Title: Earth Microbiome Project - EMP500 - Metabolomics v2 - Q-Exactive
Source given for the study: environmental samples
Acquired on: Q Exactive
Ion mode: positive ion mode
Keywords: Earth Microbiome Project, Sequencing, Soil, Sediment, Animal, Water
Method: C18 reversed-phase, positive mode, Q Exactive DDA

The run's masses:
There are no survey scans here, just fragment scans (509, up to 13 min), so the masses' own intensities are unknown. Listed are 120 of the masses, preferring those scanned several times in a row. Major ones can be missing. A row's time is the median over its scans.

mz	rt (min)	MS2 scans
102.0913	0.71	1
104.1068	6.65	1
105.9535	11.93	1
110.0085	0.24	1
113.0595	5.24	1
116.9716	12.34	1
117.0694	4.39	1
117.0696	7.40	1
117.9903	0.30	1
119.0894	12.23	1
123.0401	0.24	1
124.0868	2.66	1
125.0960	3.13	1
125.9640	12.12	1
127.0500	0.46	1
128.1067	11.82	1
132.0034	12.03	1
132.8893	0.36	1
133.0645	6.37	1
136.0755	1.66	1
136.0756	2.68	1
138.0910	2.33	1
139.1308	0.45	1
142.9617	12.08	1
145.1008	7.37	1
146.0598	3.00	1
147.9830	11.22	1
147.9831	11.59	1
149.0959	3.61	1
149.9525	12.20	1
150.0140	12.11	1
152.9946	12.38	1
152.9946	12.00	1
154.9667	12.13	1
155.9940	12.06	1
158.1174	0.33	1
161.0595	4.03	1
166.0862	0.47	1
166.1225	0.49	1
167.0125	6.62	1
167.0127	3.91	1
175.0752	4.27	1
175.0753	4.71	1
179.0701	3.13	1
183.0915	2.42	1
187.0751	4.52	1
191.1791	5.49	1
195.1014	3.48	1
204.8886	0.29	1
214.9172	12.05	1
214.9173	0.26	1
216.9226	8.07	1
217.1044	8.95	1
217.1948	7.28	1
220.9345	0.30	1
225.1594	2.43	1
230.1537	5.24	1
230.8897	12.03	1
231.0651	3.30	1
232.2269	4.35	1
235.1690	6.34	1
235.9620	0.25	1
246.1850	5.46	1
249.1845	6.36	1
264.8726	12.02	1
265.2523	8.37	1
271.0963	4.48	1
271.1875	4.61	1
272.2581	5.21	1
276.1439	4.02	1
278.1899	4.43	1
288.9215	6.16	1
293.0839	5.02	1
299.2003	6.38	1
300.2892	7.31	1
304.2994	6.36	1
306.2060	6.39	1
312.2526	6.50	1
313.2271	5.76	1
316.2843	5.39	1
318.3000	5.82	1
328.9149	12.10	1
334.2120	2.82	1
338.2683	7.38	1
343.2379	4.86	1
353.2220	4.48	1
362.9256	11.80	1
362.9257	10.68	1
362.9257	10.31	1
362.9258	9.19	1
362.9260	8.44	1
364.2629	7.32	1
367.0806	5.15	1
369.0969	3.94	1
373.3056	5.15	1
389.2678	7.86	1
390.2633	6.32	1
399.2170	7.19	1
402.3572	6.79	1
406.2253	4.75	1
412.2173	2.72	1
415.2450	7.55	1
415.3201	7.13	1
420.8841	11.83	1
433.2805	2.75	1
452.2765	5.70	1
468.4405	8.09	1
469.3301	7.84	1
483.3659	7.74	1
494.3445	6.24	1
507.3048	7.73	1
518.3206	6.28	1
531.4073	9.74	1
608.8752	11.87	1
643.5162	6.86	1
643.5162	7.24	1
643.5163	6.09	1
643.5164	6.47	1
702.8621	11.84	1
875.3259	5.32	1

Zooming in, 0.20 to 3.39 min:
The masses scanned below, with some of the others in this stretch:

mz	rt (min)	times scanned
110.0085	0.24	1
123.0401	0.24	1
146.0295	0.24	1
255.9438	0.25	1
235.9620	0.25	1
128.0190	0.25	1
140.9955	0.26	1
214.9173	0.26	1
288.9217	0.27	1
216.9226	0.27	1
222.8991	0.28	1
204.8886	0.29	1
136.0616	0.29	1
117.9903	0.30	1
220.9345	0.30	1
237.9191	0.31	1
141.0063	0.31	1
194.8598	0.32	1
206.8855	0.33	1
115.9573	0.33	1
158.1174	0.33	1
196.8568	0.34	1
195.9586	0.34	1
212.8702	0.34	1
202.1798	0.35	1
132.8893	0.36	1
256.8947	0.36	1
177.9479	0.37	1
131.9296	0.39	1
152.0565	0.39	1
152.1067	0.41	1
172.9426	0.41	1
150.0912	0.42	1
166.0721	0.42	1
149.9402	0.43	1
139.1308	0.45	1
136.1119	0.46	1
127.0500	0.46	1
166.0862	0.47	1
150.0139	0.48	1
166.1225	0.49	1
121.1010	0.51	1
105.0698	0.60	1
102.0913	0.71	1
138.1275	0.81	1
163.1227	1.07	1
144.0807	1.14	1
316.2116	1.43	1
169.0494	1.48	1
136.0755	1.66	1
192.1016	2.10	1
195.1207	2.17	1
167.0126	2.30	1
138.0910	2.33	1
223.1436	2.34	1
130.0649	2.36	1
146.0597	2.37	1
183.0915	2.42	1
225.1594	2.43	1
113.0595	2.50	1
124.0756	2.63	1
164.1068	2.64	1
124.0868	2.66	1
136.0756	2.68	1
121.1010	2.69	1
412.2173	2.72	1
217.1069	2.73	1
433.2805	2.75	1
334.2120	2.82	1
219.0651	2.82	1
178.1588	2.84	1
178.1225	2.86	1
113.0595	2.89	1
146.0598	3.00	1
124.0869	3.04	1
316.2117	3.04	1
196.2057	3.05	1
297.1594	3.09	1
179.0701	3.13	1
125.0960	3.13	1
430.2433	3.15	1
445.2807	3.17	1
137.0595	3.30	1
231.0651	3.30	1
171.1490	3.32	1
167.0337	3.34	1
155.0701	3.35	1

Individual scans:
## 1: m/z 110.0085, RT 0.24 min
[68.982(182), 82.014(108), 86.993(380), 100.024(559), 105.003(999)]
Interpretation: Likely magnesium adduct ion: MgC3H4NO2+.

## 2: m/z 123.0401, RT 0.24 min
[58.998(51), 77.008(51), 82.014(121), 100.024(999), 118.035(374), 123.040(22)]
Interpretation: Likely magnesium adduct ion: MgC4H7N2O+.

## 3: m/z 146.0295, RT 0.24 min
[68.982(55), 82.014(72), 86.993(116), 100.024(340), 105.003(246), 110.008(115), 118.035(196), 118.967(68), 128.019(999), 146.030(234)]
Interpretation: Likely magnesium adduct ion: MgC3H8NO4+.

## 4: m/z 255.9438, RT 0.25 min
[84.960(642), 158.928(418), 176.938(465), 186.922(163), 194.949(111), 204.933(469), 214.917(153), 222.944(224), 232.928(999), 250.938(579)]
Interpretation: Likely inorganic or metal-containing ion.

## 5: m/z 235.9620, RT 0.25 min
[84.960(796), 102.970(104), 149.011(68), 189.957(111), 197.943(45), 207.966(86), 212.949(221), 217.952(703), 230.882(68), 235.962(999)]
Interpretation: Likely inorganic or metal-containing ion.

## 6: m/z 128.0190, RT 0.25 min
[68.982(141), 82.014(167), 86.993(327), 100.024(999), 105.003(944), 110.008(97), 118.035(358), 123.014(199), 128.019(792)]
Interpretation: Likely magnesium adduct ion: MgC3H6NO3+.

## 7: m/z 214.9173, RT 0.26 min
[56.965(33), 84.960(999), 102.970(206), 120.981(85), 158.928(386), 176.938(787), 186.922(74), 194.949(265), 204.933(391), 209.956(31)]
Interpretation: Likely inorganic or metal-containing ion.

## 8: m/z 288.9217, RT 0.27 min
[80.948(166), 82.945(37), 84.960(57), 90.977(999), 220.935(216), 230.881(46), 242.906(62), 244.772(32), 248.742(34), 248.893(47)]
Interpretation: Likely inorganic or metal-containing ion.

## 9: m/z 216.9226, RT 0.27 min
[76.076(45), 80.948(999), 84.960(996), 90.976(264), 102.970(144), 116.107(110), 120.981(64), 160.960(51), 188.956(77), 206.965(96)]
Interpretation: Likely inorganic or metal-containing ion.

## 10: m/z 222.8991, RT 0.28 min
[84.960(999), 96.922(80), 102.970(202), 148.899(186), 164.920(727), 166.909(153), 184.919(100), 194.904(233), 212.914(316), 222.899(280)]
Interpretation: Likely inorganic or metal-containing ion.

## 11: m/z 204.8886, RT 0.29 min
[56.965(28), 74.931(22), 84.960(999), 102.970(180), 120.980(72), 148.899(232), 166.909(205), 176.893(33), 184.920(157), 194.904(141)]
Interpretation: Likely inorganic or metal-containing ion.

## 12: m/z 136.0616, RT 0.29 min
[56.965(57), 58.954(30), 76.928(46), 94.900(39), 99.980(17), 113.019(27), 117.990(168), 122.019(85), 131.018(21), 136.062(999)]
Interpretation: Composition C5H6N5+; not identified further.

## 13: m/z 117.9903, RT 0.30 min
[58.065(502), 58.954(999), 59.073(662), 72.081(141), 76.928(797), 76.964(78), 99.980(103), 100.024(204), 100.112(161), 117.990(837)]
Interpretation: Likely magnesium adduct ion: MgC2H5NOCl+.

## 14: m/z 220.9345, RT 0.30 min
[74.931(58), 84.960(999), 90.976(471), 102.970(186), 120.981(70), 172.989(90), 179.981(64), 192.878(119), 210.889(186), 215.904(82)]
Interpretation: Likely inorganic or metal-containing ion.

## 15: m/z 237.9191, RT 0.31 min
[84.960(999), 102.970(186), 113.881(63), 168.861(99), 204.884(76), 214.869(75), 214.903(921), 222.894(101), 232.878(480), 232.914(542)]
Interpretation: Likely inorganic or metal-containing ion.

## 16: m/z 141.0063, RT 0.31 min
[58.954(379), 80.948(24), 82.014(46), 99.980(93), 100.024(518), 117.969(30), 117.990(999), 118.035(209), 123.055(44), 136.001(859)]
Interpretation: Likely magnesium adduct ion: MgC4H6N2Cl+.

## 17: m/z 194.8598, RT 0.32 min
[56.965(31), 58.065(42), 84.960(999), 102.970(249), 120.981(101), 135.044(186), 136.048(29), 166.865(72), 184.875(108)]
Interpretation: Likely inorganic or metal-containing ion.

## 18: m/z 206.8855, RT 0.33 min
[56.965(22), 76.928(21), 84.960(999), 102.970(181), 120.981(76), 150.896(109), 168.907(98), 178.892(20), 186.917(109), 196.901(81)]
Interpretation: Likely inorganic or metal-containing ion.

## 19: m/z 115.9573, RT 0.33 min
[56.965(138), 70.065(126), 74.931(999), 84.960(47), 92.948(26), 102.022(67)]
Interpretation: Likely inorganic or metal-containing ion.

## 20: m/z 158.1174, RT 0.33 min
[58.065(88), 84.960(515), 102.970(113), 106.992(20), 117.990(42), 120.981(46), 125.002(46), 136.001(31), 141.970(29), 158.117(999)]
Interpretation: Composition C8H16NO2+; not identified further. This scan alone may not settle the call.

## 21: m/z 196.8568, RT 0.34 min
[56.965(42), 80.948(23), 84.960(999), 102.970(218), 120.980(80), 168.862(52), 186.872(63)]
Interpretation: Likely inorganic or metal-containing ion.

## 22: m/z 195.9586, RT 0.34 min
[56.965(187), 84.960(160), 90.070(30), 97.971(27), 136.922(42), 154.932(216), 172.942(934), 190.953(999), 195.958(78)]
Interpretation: Likely inorganic or metal-containing ion.

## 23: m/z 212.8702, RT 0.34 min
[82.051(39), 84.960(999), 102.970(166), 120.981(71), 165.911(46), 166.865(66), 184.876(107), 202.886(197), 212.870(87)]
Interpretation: Likely inorganic or metal-containing ion.

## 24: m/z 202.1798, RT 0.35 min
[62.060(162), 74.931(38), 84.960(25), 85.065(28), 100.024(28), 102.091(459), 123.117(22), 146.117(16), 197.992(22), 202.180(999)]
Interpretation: Assigned product ions: 123.117 C9H15+, 102.091 C5H12NO+, 85.065 C5H9O+, 62.060 C2H8NO+. [M+H]+ of C11H23NO2, probably 4-Hydroxy-1-(2-hydroxyethyl)-2,2,6,6-tetramethylpiperidine, CC1(C)CC(O)CC(C)(C)N1CCO. Class: Piperidines.
Structure candidates for C11H23NO2 [M+H]+, most likely first: 4-Hydroxy-1-(2-hydroxyethyl)-2,2,6,6-tetramethylpiperidine, CC1(C)CC(O)CC(C)(C)N1CCO 0.78 | 1-(2-hydroxyethyl)-2,2,5,6-tetramethylpiperidin-4-ol, CC1C(O)CC(C)(C)N(CCO)C1C 0.04 | 1-(2-hydroxyethyl)-2,2,5,5-tetramethylpiperidin-4-ol, CC1(C)CN(CCO)C(C)(C)CC1O 0.04 | none of these 0.14

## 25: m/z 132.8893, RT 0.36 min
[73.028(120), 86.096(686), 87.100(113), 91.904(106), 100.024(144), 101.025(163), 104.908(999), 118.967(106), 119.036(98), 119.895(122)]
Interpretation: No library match. No confident formula.

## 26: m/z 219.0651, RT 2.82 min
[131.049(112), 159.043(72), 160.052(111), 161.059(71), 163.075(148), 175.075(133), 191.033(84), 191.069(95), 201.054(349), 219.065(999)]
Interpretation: Assigned ions: 201.054 C12H9O3+, 175.075 C11H11O2+, 163.075 C10H11O2+. Composition C12H11O4+; not identified further.

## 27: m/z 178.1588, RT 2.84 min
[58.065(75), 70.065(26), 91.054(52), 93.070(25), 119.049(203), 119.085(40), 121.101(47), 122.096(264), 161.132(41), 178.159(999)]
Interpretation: Ion C12H20N+, likely [M+H]+ of C12H19N; structure open.

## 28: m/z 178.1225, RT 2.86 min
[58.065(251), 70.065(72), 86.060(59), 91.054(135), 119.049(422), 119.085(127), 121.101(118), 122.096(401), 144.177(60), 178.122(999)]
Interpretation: [M+H]+ of C11H15NO, probably Mephedrone, CNC(C)C(=O)c1ccc(C)cc1.
Structure candidates for C11H15NO [M+H]+, most likely first: Mephedrone, CNC(C)C(=O)c1ccc(C)cc1 0.75 | none of these 0.25

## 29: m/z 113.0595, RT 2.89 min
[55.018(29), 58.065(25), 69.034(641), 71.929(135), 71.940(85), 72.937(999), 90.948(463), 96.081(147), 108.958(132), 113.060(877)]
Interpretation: Composition C6H9O2+; not identified further. This scan alone may not settle the call. Much of the strong signal is not assigned to this ion.

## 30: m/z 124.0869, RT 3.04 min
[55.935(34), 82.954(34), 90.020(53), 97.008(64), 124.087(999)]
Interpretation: Ion formula probably C6H10N3+.

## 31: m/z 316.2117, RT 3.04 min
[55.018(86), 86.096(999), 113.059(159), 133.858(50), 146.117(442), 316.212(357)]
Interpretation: Ion C16H30NO5+, likely [M+H]+ of C16H29NO5; structure open. This scan alone may not settle the call.
Structure candidates for C16H29NO5 [M+H]+, most likely first: CC(C)CC(NC(=O)CCCCCCCCC(=O)O)C(=O)O (in silico) 0.08 | CCC(C)C(NC(=O)CCCCCCCCC(=O)O)C(=O)O (in silico) 0.04 | none of these 0.88

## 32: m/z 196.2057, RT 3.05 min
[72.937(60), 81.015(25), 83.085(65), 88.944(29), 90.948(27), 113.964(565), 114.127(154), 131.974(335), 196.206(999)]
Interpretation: Fragments: 114.127 C7H16N+, 83.085 C6H11+. Composition C13H26N+; not identified further.

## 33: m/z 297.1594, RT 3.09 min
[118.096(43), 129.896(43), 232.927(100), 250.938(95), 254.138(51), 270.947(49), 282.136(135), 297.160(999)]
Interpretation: Ion C18H21N2O2+, likely [M+H]+ of C18H20N2O2; structure open.

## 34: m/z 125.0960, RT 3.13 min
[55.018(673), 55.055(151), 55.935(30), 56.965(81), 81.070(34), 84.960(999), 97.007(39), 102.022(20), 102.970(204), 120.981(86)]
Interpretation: Fragments: 55.055 C4H7+, 55.018 C3H3O+. Composition C8H13O+; not identified further. Much of the strong signal is not assigned to this ion.

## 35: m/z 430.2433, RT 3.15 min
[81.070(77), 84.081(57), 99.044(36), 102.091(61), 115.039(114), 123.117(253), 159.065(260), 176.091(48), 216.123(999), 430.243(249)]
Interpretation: Fragments: 216.123 C10H18NO4+, 159.065 C7H11O4+, 123.117 C9H15+. [M+H]+ of C21H35NO8, probably COC(=O)CCC(=O)OCCN1C(C)(C)CC(OC(=O)CCC(=O)OC)CC1(C)C. Class: Carboxylic acids and derivatives.
Structure candidates for C21H35NO8 [M+H]+, most likely first: COC(=O)CCC(=O)OCCN1C(C)(C)CC(OC(=O)CCC(=O)OC)CC1(C)C 0.77 | none of these 0.23

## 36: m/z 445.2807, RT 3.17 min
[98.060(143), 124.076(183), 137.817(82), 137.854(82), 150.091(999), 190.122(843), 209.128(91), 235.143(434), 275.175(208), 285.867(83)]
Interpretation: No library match. Ranked ion formulas (unconfirmed): C24H37N4O4+, score 0.56. If right, neutral C24H36N4O4, [M+H]+. Under C24H37N4O4+: fragments: 190.122 C12H16NO+, 150.091 C9H12NO+.

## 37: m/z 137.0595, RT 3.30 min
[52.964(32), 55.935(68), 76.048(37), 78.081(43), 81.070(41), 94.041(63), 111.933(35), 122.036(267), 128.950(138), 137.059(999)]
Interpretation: Ion C8H9O2+, likely [M+H]+ of C8H8O2; structure open.

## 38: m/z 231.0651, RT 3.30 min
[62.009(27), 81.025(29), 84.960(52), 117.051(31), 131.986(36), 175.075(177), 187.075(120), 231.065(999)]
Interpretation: Fragment formulas: 187.075 C12H11O2+, 175.075 C11H11O2+. Ion formula probably C13H11O4+.
Structure candidates for C13H10O4 [M+H]+, most likely first: 4-methoxy-2-methylfuro[3,2-f]chromen-7-one, COc1cc2oc(=O)ccc2c2cc(C)oc12 0.39 | 5-hydroxy-2,7-dimethyl-1-oxoindene-4,6-dicarbaldehyde, CC1=Cc2c(C=O)c(O)c(C=O)c(C)c2C1=O 0.06 | 6-methoxy-8-methylfuro[2,3-h]chromen-2-one, COc1cc2ccc(=O)oc2c2cc(C)oc12 0.03 | none of these 0.52

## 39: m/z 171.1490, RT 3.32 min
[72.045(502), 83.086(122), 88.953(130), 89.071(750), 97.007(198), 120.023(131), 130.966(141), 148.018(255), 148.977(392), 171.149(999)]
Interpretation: Assigned ions: 89.071 C3H9N2O+, 83.086 C6H11+, 72.045 C3H6NO+. [M+H]+ of C9H18N2O; a weak lead is 3-Cyclohexyl-1,1-dimethylurea, CN(C)C(=O)NC1CCCCC1 or something close to it.

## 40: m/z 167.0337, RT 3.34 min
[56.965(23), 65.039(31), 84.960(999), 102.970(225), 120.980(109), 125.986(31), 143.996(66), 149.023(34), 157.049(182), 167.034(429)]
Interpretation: Likely inorganic or metal-containing ion.

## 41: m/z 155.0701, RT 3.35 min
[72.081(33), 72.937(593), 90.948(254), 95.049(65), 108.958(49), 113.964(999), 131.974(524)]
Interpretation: Composition C8H11O3+; not identified further. Much of the strong signal is not assigned to this ion.

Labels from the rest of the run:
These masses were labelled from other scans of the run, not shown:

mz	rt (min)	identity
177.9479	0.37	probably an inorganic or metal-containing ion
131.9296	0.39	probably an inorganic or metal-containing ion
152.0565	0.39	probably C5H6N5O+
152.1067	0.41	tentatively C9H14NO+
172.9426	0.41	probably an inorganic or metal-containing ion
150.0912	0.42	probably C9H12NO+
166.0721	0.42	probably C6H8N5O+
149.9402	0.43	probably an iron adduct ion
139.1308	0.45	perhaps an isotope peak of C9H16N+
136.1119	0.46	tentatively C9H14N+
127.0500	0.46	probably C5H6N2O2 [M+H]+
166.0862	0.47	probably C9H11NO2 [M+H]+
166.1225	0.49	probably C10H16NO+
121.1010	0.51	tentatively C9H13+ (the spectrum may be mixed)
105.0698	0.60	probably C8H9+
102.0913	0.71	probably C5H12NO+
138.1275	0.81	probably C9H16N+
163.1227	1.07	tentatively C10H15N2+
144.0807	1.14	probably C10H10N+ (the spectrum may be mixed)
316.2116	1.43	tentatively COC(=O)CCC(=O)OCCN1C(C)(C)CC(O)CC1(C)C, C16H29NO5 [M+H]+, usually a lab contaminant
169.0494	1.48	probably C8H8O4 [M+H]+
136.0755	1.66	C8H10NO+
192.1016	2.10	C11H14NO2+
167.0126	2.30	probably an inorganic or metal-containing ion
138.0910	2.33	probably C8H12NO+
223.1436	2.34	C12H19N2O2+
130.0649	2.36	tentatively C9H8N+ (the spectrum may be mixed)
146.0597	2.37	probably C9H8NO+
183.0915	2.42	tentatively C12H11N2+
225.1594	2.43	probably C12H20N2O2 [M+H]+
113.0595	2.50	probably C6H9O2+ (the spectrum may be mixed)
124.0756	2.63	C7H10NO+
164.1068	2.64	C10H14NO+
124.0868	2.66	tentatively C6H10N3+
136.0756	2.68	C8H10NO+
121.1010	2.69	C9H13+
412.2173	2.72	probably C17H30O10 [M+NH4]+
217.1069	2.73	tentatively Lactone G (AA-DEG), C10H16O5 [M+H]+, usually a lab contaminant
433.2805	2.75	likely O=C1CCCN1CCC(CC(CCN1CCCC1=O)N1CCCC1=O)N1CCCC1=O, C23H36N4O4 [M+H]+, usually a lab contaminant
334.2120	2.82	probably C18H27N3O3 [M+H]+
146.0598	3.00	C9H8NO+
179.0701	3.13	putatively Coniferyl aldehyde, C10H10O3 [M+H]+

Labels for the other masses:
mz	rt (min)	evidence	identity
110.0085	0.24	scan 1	probably a magnesium adduct ion
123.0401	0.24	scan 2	probably a magnesium adduct ion
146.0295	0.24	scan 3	probably a magnesium adduct ion
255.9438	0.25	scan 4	probably an inorganic or metal-containing ion
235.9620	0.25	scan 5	probably an inorganic or metal-containing ion
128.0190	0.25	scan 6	probably a magnesium adduct ion
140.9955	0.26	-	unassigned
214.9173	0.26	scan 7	probably an inorganic or metal-containing ion
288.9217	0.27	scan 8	probably an inorganic or metal-containing ion
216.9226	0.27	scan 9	probably an inorganic or metal-containing ion
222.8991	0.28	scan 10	probably an inorganic or metal-containing ion
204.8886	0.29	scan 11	probably an inorganic or metal-containing ion
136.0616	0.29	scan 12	probably C5H6N5+
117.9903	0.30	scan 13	probably a magnesium adduct ion
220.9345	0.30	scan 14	probably an inorganic or metal-containing ion
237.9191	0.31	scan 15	probably an inorganic or metal-containing ion
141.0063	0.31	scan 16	probably a magnesium adduct ion
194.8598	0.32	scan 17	probably an inorganic or metal-containing ion
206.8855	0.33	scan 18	probably an inorganic or metal-containing ion
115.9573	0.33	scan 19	probably an inorganic or metal-containing ion
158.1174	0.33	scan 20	probably C8H16NO2+
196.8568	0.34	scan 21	probably an inorganic or metal-containing ion
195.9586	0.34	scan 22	probably an inorganic or metal-containing ion
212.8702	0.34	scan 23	probably an inorganic or metal-containing ion
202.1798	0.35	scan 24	likely 4-Hydroxy-1-(2-hydroxyethyl)-2,2,6,6-tetramethylpiperidine, C11H23NO2 [M+H]+, usually a lab contaminant
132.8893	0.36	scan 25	unassigned
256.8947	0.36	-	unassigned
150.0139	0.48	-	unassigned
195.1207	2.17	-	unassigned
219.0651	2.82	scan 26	C12H11O4+
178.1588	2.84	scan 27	probably C12H19N [M+H]+
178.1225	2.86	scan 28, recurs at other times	likely Mephedrone, C11H15NO [M+H]+ (perhaps background, or a peak's tail)
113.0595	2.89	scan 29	probably C6H9O2+ (the spectrum may be mixed)
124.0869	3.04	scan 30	tentatively C6H10N3+
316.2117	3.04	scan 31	probably C16H29NO5 [M+H]+
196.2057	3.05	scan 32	probably C13H26N+
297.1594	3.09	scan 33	probably C18H20N2O2 [M+H]+
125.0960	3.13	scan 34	probably C8H13O+ (the spectrum may be mixed)
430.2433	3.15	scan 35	likely COC(=O)CCC(=O)OCCN1C(C)(C)CC(OC(=O)CCC(=O)OC)CC1(C)C, C21H35NO8 [M+H]+, usually a lab contaminant
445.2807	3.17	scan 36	unassigned
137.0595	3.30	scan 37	probably C8H8O2 [M+H]+
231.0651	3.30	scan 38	tentatively C13H11O4+
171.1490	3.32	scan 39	tentatively 3-Cyclohexyl-1,1-dimethylurea or an isomer, C9H18N2O [M+H]+
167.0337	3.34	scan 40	probably an inorganic or metal-containing ion
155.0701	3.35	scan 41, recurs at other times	probably C8H11O3+ (the spectrum may be mixed) (perhaps background, or a peak's tail)